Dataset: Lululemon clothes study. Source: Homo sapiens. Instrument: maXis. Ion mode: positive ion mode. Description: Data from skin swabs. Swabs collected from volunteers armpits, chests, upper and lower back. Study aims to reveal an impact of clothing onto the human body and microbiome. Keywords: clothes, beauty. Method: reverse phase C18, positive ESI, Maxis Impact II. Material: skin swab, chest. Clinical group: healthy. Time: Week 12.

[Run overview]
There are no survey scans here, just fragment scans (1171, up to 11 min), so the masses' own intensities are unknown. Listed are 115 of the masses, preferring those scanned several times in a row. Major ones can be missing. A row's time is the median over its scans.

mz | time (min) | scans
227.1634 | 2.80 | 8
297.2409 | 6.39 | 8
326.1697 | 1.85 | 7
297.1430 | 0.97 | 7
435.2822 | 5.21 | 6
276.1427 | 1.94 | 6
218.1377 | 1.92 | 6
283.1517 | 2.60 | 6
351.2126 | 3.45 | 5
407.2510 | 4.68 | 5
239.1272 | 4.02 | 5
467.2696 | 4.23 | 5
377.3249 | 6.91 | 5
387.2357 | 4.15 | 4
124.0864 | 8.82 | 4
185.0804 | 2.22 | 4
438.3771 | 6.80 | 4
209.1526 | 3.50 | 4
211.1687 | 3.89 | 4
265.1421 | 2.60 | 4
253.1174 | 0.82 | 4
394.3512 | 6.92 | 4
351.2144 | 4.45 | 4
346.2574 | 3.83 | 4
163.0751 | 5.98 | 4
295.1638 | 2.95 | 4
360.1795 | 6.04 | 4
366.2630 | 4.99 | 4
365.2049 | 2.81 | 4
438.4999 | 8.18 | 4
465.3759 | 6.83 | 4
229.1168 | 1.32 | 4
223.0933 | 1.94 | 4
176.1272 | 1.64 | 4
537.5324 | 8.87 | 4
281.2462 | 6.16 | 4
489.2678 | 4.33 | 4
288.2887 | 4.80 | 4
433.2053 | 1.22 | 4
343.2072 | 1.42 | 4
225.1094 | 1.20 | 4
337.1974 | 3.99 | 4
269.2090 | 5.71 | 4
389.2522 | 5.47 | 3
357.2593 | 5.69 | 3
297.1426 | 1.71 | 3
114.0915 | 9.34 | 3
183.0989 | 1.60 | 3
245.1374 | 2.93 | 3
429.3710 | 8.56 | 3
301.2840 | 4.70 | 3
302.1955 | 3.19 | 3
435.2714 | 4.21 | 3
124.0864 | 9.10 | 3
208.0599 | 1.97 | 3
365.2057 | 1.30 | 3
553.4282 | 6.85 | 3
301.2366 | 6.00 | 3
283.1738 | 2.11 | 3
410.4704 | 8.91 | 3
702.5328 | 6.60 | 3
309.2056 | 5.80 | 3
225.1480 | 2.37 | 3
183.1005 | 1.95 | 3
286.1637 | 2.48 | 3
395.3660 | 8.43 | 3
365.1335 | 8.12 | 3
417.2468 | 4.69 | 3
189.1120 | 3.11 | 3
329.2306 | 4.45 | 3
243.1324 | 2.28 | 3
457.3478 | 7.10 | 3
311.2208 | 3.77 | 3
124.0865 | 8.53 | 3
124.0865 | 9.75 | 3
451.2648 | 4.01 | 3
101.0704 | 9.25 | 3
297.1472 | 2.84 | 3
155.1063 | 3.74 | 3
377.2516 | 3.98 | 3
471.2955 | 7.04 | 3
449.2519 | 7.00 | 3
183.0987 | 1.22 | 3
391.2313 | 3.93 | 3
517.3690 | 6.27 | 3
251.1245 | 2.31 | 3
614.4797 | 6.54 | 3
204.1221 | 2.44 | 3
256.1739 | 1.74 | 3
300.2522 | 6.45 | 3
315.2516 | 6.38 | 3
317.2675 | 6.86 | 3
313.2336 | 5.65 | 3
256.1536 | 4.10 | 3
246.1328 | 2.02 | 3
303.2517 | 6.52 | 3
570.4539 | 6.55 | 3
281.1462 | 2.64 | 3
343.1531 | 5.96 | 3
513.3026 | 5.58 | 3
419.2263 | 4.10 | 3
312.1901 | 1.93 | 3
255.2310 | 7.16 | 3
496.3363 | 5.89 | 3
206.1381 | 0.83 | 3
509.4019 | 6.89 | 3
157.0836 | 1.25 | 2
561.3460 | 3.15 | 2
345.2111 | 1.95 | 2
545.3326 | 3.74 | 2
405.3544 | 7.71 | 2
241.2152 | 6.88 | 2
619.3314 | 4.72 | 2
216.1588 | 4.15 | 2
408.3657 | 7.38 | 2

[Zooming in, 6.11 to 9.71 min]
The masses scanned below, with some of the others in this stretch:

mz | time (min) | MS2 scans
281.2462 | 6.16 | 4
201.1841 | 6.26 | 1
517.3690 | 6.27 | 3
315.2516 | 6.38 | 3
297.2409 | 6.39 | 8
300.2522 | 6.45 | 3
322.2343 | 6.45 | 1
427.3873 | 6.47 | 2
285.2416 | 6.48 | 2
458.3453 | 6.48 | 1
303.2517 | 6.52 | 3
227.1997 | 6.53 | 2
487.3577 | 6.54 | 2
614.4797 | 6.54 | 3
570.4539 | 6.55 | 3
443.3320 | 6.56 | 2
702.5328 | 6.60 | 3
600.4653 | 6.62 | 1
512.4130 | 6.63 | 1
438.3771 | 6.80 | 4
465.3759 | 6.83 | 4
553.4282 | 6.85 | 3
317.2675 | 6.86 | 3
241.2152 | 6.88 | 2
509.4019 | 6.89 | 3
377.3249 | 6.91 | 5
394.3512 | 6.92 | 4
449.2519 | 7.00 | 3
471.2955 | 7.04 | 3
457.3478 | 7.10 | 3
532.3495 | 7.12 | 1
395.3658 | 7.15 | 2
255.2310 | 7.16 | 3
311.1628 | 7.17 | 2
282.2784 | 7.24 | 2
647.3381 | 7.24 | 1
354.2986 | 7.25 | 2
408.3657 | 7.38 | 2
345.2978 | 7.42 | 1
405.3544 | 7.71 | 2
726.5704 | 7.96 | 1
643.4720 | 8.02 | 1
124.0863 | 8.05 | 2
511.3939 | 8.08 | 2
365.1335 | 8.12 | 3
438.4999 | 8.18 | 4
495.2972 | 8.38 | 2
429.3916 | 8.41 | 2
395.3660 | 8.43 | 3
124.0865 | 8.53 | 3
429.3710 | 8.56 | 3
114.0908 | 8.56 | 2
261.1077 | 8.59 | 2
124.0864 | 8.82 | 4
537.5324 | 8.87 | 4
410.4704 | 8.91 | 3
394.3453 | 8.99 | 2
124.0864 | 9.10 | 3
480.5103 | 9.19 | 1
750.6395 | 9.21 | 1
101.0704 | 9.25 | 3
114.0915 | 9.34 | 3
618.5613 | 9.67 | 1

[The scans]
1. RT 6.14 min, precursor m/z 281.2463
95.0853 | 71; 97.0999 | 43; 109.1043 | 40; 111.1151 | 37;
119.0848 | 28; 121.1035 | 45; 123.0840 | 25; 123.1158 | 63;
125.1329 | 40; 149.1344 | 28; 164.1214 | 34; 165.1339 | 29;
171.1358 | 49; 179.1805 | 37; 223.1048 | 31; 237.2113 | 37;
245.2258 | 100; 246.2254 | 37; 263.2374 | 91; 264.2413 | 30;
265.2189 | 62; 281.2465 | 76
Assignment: The ion is C18H33O2+.
Peaks:
m/z 281.2465 C18H33O2+ (precursor)
m/z 265.2189 C17H29O2+ loss of CH4
m/z 263.2374 C18H31O+ loss of H2O
m/z 245.2258 C18H29+ loss of 2 H2O
m/z 179.1805 C13H23+
m/z 149.1344 C11H17+
m/z 125.1329 C9H17+
m/z 123.1158 C9H15+
m/z 119.0848 C9H11+
m/z 111.1151 C8H15+
m/z 97.0999 C7H13+
m/z 95.0853 C7H11+

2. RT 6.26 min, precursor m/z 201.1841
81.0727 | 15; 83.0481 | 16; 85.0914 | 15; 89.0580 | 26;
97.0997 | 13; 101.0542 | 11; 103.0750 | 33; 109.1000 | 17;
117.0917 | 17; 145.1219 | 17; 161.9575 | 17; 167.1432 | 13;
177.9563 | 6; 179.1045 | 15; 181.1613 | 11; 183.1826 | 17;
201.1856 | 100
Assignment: The ion is C12H25O2+.
Structure candidates for C12H24O2 [M+H]+, most likely first:
Dodecanoic acid, CCCCCCCCCCCC(=O)O: 34%
Decyl acetate, CCCCCCCCCCOC(C)=O: 14%
not listed: 52%
Peaks:
m/z 201.1856 C12H25O2+ (precursor)
m/z 167.1432 C11H19O+
m/z 145.1219 C8H17O2+ loss of C4H8
m/z 117.0917 C6H13O2+ loss of C6H12
m/z 109.1000 C8H13+
m/z 103.0750 C5H11O2+ loss of C7H14
m/z 97.0997 C7H13+
m/z 83.0481 C5H7O+

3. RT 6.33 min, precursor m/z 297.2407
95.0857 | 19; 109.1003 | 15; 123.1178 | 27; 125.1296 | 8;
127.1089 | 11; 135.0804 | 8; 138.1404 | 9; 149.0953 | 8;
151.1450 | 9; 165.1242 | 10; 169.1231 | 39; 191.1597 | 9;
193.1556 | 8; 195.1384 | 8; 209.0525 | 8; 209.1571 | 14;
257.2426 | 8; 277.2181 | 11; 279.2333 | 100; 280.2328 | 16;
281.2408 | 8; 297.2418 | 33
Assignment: The ion is C18H33O3+.
Peaks:
m/z 297.2418 C18H33O3+ (precursor)
m/z 279.2333 C18H31O2+ loss of H2O
m/z 195.1384 C12H19O2+
m/z 169.1231 C10H17O2+
m/z 149.0953 C10H13O+
m/z 135.0804 C9H11O+
m/z 123.1178 C9H15+
m/z 109.1003 C8H13+
m/z 95.0857 C7H11+

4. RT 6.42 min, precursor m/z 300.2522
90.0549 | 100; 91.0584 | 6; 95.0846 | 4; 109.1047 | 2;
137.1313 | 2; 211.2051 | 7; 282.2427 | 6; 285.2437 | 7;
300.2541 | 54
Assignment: C17H34NO3+; most likely C17H33NO3 as [M+H]+. No structure assigned. Class: Carboxylic acids and derivatives.
Structure candidates for C17H33NO3 [M+H]+, most likely first:
3-(tetradecanoylamino)propanoic acid, CCCCCCCCCCCCCC(=O)NCCC(=O)O: 37%
not listed: 63%
Peaks:
m/z 300.2541 C17H34NO3+ (precursor)
m/z 282.2427 C17H32NO2+ loss of H2O
m/z 211.2051 C14H27O+ loss of C3H7NO2
m/z 95.0846 C7H11+
m/z 90.0549 C3H8NO2+

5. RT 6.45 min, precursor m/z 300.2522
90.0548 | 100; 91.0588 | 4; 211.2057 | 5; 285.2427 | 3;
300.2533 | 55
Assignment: C17H34NO3+; most likely C17H33NO3 as [M+H]+. No structure assigned. Class: Carboxylic acids and derivatives.
Structure candidates for C17H33NO3 [M+H]+, most likely first:
2-[methyl(tetradecanoyl)amino]acetic acid, CCCCCCCCCCCCCC(=O)N(C)CC(=O)O: 13%
Ala-C14:0, CCCCCCCCCCCCCC(=O)NC(C)C(=O)O: 5%
not listed: 82%
Peaks:
m/z 300.2533 C17H34NO3+ (precursor)
m/z 211.2057 C14H27O+ loss of C3H7NO2
m/z 90.0548 C3H8NO2+

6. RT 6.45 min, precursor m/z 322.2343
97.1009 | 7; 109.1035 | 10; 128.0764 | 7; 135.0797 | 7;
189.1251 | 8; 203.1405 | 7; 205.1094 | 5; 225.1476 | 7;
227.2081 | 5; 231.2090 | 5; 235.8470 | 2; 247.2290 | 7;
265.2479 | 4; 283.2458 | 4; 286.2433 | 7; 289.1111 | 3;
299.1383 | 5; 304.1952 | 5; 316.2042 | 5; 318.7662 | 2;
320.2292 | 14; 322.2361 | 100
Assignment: Comes out with scan 4, and the two masses fit one molecule, C17H33NO3, as [M+H]+ there and [M+Na]+ here. So this ion is probably C17H33NNaO3+.

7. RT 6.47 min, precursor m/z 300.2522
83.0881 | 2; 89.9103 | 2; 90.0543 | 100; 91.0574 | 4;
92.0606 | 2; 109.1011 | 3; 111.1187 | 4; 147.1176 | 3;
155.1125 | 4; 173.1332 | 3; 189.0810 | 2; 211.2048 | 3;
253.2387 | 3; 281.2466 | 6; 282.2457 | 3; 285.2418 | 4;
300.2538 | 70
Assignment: C17H34NO3+; most likely C17H33NO3 as [M+H]+. No structure assigned. Class: Carboxylic acids and derivatives.
Structure candidates for C17H33NO3 [M+H]+, most likely first:
2-[methyl(tetradecanoyl)amino]acetic acid, CCCCCCCCCCCCCC(=O)N(C)CC(=O)O: 13%
Ala-C14:0, CCCCCCCCCCCCCC(=O)NC(C)C(=O)O: 5%
not listed: 82%
Peaks:
m/z 300.2538 C17H34NO3+ (precursor)
m/z 90.0543 C3H8NO2+

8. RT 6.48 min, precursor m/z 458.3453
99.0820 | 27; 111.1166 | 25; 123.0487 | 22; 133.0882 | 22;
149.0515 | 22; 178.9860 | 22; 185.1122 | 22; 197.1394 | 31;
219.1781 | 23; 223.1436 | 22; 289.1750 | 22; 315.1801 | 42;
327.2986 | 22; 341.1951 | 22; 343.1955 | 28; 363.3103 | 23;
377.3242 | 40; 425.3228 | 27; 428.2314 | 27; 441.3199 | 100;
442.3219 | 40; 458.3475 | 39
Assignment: Precursor loses NH3 to 441.3199. Low-mass fragments fit 111.1166 C8H15+.

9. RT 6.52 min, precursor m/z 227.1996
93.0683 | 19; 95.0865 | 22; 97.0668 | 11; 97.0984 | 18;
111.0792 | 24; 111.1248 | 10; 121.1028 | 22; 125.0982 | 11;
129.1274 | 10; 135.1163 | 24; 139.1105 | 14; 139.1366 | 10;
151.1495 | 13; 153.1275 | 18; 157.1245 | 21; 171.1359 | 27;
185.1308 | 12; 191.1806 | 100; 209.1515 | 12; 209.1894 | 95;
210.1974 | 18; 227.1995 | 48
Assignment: The ion is C14H27O2+.
Peaks:
m/z 227.1995 C14H27O2+ (precursor)
m/z 209.1894 C14H25O+ loss of H2O
m/z 191.1806 C14H23+ loss of 2 H2O
m/z 153.1275 C10H17O+ loss of C4H10O
m/z 151.1495 C11H19+ loss of C3H8O2
m/z 139.1105 C9H15O+ loss of C5H12O
m/z 129.1274 C8H17O+ loss of C6H10O
m/z 121.1028 C9H13+
m/z 111.0792 C7H11O+
m/z 95.0865 C7H11+
m/z 93.0683 C7H9+

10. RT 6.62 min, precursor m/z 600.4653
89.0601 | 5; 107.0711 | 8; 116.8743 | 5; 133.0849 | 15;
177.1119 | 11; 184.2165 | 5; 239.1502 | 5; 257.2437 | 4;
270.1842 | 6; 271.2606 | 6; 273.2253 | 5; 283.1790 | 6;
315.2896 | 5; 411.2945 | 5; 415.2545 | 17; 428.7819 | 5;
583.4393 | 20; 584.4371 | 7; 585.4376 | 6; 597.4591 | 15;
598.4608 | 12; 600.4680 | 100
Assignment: The ion is C30H66NO10+.
Peaks:
m/z 584.4371 C29H62NO10+ loss of CH4
m/z 583.4393 C30H63O10+ loss of NH3
m/z 415.2545 C18H39O10+
m/z 411.2945 C20H43O8+
m/z 315.2896 C19H39O3+
m/z 271.2606 C17H35O2+
m/z 270.1842 C18H24NO+
m/z 239.1502 C10H23O6+
m/z 177.1119 C8H17O4+
m/z 133.0849 C6H13O3+
m/z 107.0711 C4H11O3+
m/z 89.0601 C4H9O2+

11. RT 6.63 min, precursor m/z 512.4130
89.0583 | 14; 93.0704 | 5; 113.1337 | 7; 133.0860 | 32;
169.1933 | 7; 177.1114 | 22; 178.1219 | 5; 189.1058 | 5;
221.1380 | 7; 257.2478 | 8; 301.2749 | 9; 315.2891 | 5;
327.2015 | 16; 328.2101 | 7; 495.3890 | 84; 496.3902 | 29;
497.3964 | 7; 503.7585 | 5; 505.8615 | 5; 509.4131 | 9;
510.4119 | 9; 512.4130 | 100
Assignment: The ion is C26H58NO8+. Class: Organooxygen compounds.
Peaks:
m/z 512.4130 C26H58NO8+ (precursor)
m/z 495.3890 C26H55O8+ loss of NH3
m/z 327.2015 C14H31O8+
m/z 257.2478 C16H33O2+
m/z 221.1380 C10H21O5+
m/z 178.1219 C11H16NO+
m/z 177.1114 C8H17O4+
m/z 169.1933 C12H25+
m/z 133.0860 C6H13O3+
m/z 113.1337 C8H17+
m/z 93.0704 C7H9+
m/z 89.0583 C4H9O2+

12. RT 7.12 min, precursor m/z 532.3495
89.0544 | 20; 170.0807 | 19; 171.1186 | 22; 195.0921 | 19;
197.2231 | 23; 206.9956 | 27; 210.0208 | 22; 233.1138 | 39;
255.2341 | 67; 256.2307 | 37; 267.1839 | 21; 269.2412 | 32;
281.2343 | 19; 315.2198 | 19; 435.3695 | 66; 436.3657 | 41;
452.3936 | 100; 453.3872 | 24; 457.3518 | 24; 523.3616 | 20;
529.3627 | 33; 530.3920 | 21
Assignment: Best ion formula, uncertain: C24H54NO9S+. Another ion of the same compound would help confirm this.

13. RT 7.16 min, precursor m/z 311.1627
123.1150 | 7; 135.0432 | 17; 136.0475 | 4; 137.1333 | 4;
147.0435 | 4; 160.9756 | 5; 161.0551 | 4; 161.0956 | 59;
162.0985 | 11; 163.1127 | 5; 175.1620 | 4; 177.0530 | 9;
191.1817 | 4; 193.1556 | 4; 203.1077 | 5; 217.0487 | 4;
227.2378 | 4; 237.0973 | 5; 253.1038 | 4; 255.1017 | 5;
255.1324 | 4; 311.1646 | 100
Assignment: Tentatively Avobenzone, COc1ccc(C(=O)CC(=O)c2ccc(C(C)(C)C)cc2)cc1 (C20H22O3, [M+H]+). Class: Linear 1,3-diarylpropanoids.
Structure candidates for C20H22O3 [M+H]+, most likely first:
Avobenzone, COc1ccc(C(=O)CC(=O)c2ccc(C(C)(C)C)cc2)cc1: 61%
COc1ccc(C(O)=CC(=O)c2ccc(C(C)(C)C)cc2)cc1: 5%
not listed: 34%
Peaks:
m/z 311.1646 C20H23O3+ (precursor)
m/z 255.1017 C16H15O3+ loss of C4H8
m/z 203.1077 C13H15O2+
m/z 177.0530 C10H9O3+
m/z 163.1127 C11H15O+
m/z 161.0956 C11H13O+
m/z 147.0435 C9H7O2+
m/z 137.1333 C10H17+
m/z 135.0432 C8H7O2+
m/z 123.1150 C9H15+

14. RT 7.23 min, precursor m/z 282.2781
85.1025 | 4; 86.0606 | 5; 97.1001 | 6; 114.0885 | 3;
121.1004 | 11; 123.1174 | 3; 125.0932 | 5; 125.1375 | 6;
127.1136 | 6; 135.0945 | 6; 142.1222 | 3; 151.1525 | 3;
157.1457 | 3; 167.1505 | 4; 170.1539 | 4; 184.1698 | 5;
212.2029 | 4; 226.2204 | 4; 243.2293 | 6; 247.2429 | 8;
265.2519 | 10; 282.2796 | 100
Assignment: The ion is C18H36NO+.
Peaks:
m/z 282.2796 C18H36NO+ (precursor)
m/z 265.2519 C18H33O+ loss of NH3
m/z 247.2429 C18H31+ loss of H2O + NH3
m/z 212.2029 C13H26NO+ loss of C5H10
m/z 184.1698 C11H22NO+ loss of C7H14
m/z 170.1539 C10H20NO+
m/z 142.1222 C8H16NO+
m/z 127.1136 C8H15O+
m/z 123.1174 C9H15+
m/z 121.1004 C9H13+
m/z 97.1001 C7H13+
m/z 86.0606 C4H8NO+
m/z 85.1025 C6H13+

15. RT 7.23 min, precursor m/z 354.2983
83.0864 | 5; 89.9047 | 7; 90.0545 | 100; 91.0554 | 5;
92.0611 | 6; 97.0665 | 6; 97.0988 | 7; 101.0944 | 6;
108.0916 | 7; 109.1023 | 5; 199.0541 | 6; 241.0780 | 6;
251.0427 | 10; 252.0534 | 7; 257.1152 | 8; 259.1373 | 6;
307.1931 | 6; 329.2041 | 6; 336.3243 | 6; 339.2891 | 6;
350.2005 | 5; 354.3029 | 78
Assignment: A weak lead: FA 18:1 amide of alanine, C21H39NO3, [M+H]+.
Peaks:
m/z 354.3029 C21H40NO3+ (precursor)
m/z 109.1023 C8H13+
m/z 101.0944 C6H13O+
m/z 97.0665 C6H9O+
m/z 90.0545 C3H8NO2+
m/z 83.0864 C6H11+

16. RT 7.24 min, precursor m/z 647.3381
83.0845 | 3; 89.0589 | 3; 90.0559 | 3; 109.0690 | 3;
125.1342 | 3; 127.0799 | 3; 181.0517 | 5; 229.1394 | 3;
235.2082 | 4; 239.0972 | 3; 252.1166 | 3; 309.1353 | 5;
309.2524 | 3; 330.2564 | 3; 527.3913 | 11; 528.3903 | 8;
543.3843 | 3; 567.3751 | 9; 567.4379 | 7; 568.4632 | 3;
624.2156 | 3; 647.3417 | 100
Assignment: Low-mass fragments fit 125.1342 C9H17+, 90.0559 C3H8NO2+, 89.0589 C4H9O2+, 83.0845 C6H11+. Possible markers: 89.0589 (polyethylene glycol unit).

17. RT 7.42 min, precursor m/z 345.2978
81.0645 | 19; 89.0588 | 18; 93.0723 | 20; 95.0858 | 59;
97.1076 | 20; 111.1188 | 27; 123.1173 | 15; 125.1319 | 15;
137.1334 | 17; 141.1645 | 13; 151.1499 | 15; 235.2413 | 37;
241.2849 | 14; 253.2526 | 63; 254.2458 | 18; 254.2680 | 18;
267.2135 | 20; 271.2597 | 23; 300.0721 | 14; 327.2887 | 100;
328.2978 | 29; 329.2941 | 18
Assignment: Probably MG 17:0, C20H40O4, as [M+H]+.
Peaks:
m/z 327.2887 C20H39O3+ loss of H2O
m/z 253.2526 C17H33O+ loss of C3H8O3
m/z 235.2413 C17H31+
m/z 151.1499 C11H19+
m/z 141.1645 C10H21+
m/z 137.1334 C10H17+
m/z 125.1319 C9H17+
m/z 123.1173 C9H15+
m/z 111.1188 C8H15+
m/z 95.0858 C7H11+

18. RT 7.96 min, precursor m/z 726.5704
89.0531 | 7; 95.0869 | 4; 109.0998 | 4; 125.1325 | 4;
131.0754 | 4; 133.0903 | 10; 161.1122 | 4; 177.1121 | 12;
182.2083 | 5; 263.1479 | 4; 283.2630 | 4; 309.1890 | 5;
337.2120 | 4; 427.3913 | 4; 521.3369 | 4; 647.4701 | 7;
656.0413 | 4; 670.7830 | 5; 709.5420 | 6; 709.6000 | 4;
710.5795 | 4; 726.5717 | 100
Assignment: Best ion formula, uncertain: C38H80NO11+.

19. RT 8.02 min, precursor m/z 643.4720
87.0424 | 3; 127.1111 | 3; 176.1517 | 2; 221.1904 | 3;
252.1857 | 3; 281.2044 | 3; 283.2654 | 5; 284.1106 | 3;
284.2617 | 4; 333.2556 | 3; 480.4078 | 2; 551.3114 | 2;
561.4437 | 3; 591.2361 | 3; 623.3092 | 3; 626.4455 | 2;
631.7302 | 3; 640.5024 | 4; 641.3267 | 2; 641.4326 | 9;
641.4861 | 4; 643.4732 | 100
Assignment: Precursor loses NH3 to 626.4455. Low-mass fragments fit 87.0424 C4H7O2+.

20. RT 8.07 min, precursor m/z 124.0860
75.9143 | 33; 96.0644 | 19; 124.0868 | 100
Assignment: The ion is C6H10N3+. A better scan would help confirm this.

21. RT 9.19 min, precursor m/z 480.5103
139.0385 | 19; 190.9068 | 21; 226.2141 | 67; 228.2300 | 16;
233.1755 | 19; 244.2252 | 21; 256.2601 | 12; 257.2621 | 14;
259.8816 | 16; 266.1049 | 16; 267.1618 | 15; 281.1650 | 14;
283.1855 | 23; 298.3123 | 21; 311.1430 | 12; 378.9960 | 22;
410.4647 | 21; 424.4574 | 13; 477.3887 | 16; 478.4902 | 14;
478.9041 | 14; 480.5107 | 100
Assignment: Best ion formula, uncertain: C32H66NO+. A better scan would help confirm this. Some main peaks are unassigned, so the spectrum may be mixed.

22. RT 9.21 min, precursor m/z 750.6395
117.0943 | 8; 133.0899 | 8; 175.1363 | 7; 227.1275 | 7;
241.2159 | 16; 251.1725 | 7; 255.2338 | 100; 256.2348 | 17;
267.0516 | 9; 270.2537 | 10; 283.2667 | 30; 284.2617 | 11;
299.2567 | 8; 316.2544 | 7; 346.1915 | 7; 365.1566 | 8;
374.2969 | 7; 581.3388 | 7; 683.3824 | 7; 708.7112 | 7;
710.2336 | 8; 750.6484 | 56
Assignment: Not annotated.

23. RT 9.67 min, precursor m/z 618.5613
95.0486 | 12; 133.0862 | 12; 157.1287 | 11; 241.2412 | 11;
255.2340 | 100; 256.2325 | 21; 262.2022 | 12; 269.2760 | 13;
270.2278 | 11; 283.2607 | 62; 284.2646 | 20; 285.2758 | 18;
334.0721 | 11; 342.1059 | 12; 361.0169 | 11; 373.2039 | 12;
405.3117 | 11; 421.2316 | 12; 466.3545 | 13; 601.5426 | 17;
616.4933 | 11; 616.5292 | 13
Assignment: Tentative formulas, best first: C36H76NO6+ 0.17.

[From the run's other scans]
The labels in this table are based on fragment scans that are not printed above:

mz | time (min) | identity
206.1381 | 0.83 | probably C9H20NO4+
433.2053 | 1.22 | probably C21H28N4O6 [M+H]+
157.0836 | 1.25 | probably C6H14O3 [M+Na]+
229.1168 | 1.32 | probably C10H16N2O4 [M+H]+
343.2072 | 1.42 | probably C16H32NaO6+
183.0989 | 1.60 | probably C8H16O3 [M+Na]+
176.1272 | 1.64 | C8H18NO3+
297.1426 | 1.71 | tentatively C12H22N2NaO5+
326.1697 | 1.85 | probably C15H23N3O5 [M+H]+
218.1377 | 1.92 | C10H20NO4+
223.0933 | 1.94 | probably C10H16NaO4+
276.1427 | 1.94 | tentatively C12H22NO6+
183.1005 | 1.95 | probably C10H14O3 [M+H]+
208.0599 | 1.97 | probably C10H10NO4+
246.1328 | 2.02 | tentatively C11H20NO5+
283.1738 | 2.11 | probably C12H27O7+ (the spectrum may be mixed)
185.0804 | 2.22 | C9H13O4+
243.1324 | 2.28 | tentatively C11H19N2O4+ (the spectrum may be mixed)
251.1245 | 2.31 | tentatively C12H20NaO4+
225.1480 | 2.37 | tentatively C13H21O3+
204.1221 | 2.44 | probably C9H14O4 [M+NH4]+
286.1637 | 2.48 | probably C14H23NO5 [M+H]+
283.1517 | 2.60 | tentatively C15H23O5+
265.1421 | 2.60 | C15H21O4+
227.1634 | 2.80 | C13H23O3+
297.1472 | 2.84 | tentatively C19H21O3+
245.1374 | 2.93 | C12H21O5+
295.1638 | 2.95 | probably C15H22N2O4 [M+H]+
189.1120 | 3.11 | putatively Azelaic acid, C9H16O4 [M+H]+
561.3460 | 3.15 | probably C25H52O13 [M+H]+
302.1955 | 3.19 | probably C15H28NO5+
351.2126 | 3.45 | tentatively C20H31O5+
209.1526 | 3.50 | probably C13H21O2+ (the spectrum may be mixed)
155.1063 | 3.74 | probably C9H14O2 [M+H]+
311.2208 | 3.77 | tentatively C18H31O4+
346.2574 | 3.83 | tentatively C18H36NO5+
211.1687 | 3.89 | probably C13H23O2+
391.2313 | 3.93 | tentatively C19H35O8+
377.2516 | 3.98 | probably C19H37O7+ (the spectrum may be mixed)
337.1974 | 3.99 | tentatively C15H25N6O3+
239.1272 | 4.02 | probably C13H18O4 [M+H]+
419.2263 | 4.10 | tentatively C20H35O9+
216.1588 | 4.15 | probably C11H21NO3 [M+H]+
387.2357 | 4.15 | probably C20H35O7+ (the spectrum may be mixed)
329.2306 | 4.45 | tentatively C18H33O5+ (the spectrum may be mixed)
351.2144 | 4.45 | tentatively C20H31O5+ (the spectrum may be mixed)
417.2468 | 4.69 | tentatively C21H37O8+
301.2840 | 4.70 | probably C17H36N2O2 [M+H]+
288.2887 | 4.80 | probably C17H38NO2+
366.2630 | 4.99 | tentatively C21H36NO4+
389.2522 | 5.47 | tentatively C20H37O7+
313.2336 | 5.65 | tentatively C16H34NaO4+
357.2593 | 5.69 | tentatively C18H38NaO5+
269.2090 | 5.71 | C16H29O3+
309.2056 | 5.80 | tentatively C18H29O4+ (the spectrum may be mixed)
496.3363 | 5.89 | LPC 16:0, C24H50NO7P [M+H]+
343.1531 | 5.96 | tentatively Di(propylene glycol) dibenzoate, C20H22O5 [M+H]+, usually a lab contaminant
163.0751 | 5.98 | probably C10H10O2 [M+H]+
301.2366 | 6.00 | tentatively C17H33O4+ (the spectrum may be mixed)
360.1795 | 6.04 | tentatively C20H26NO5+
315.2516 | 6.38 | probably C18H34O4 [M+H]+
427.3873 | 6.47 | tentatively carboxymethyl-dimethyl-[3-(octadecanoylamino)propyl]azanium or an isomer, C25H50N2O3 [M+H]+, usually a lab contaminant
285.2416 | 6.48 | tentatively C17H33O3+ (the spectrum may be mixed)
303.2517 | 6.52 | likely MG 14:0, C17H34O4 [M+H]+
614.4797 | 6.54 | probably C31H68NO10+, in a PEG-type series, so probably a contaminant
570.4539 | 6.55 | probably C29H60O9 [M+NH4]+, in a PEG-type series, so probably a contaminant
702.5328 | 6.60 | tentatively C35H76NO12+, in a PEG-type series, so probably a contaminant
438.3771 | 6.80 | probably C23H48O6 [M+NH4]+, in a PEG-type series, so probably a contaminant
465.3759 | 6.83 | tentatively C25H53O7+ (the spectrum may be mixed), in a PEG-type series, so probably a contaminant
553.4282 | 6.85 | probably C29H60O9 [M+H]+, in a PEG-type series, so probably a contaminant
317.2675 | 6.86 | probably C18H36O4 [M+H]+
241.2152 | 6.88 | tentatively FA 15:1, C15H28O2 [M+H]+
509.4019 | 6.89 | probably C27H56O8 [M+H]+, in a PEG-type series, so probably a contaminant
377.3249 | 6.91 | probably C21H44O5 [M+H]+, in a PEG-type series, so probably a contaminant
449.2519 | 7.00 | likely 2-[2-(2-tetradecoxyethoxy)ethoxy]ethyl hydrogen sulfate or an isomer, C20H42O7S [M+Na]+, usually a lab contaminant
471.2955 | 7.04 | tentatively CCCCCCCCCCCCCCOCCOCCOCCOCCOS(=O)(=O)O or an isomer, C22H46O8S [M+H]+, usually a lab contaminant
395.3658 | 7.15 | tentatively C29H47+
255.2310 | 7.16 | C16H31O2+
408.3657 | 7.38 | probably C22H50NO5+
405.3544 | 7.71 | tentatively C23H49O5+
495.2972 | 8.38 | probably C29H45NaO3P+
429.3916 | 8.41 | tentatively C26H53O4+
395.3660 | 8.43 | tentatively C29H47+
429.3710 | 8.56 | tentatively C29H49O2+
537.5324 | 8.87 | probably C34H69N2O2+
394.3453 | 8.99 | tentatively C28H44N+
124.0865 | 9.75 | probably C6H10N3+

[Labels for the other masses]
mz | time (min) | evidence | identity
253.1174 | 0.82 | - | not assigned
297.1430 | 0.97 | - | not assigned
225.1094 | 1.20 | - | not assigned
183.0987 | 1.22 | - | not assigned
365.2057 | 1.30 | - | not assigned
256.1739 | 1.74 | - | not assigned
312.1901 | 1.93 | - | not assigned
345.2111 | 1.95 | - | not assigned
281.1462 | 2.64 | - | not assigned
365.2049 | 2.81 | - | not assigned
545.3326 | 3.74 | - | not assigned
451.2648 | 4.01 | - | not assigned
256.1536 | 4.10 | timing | probably [M+NH4]+ of the molecule that gives 239.1272 (C13H18O4)
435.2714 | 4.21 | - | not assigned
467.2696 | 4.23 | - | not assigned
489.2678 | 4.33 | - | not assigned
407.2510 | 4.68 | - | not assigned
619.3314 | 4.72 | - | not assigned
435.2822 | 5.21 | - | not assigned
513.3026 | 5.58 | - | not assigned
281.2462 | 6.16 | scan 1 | C18H33O2+
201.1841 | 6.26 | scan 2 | C12H25O2+
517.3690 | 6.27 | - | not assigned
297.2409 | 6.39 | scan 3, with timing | probably [M+H-H2O]+ of the molecule that gives 315.2516 (C18H34O4)
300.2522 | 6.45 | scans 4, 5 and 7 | probably C17H33NO3 [M+H]+
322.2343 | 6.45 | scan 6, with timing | probably [M+Na]+ of the molecule that gives 300.2522 (C17H33NO3)
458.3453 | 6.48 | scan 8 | not assigned
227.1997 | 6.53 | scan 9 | C14H27O2+
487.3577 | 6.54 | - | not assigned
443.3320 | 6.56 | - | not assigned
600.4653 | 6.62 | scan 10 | C30H66NO10+
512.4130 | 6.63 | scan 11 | C26H58NO8+
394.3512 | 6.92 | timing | probably [M+NH4]+ of the molecule that gives 377.3249 (C21H44O5), in a PEG-type series, so probably a contaminant
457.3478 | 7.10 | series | likely an ethoxylated polymer, in a series with steps of C2H4O
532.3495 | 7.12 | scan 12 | tentatively C24H54NO9S+
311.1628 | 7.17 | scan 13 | tentatively Avobenzone, C20H22O3 [M+H]+
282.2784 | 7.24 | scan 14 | C18H36NO+
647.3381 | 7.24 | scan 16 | not assigned
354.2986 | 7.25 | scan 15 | tentatively FA 18:1 amide of alanine, C21H39NO3 [M+H]+
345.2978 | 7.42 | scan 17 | likely MG 17:0, C20H40O4 [M+H]+
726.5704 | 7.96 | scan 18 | tentatively C38H80NO11+
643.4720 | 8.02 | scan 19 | not assigned
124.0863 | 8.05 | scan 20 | probably C6H10N3+
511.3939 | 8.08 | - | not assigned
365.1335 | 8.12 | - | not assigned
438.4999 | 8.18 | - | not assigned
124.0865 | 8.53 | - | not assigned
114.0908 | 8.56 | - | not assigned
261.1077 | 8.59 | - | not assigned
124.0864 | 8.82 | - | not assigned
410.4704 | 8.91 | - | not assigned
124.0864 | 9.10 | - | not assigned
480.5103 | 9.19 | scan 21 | tentatively C32H66NO+ (the spectrum may be mixed)
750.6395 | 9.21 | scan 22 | not assigned
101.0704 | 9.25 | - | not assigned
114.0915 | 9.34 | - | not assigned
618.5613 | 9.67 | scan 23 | not assigned

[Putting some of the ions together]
- At 4.02 min, 2 masses probably come from one molecule, C13H18O4: 239.1272 [M+H]+ and 256.1536 [M+NH4]+.
- At 6.38 min, 2 masses probably come from one molecule, C18H34O4: 315.2516 [M+H]+ and 297.2409 [M+H-H2O]+.
- At 6.45 min, 2 masses probably come from one molecule, C17H33NO3: 300.2522 [M+H]+ and 322.2343 [M+Na]+.
- At 6.91 min, 2 masses probably come from one molecule, C21H44O5, in a PEG-type series, so probably a contaminant: 377.3249 [M+H]+ and 394.3512 [M+NH4]+.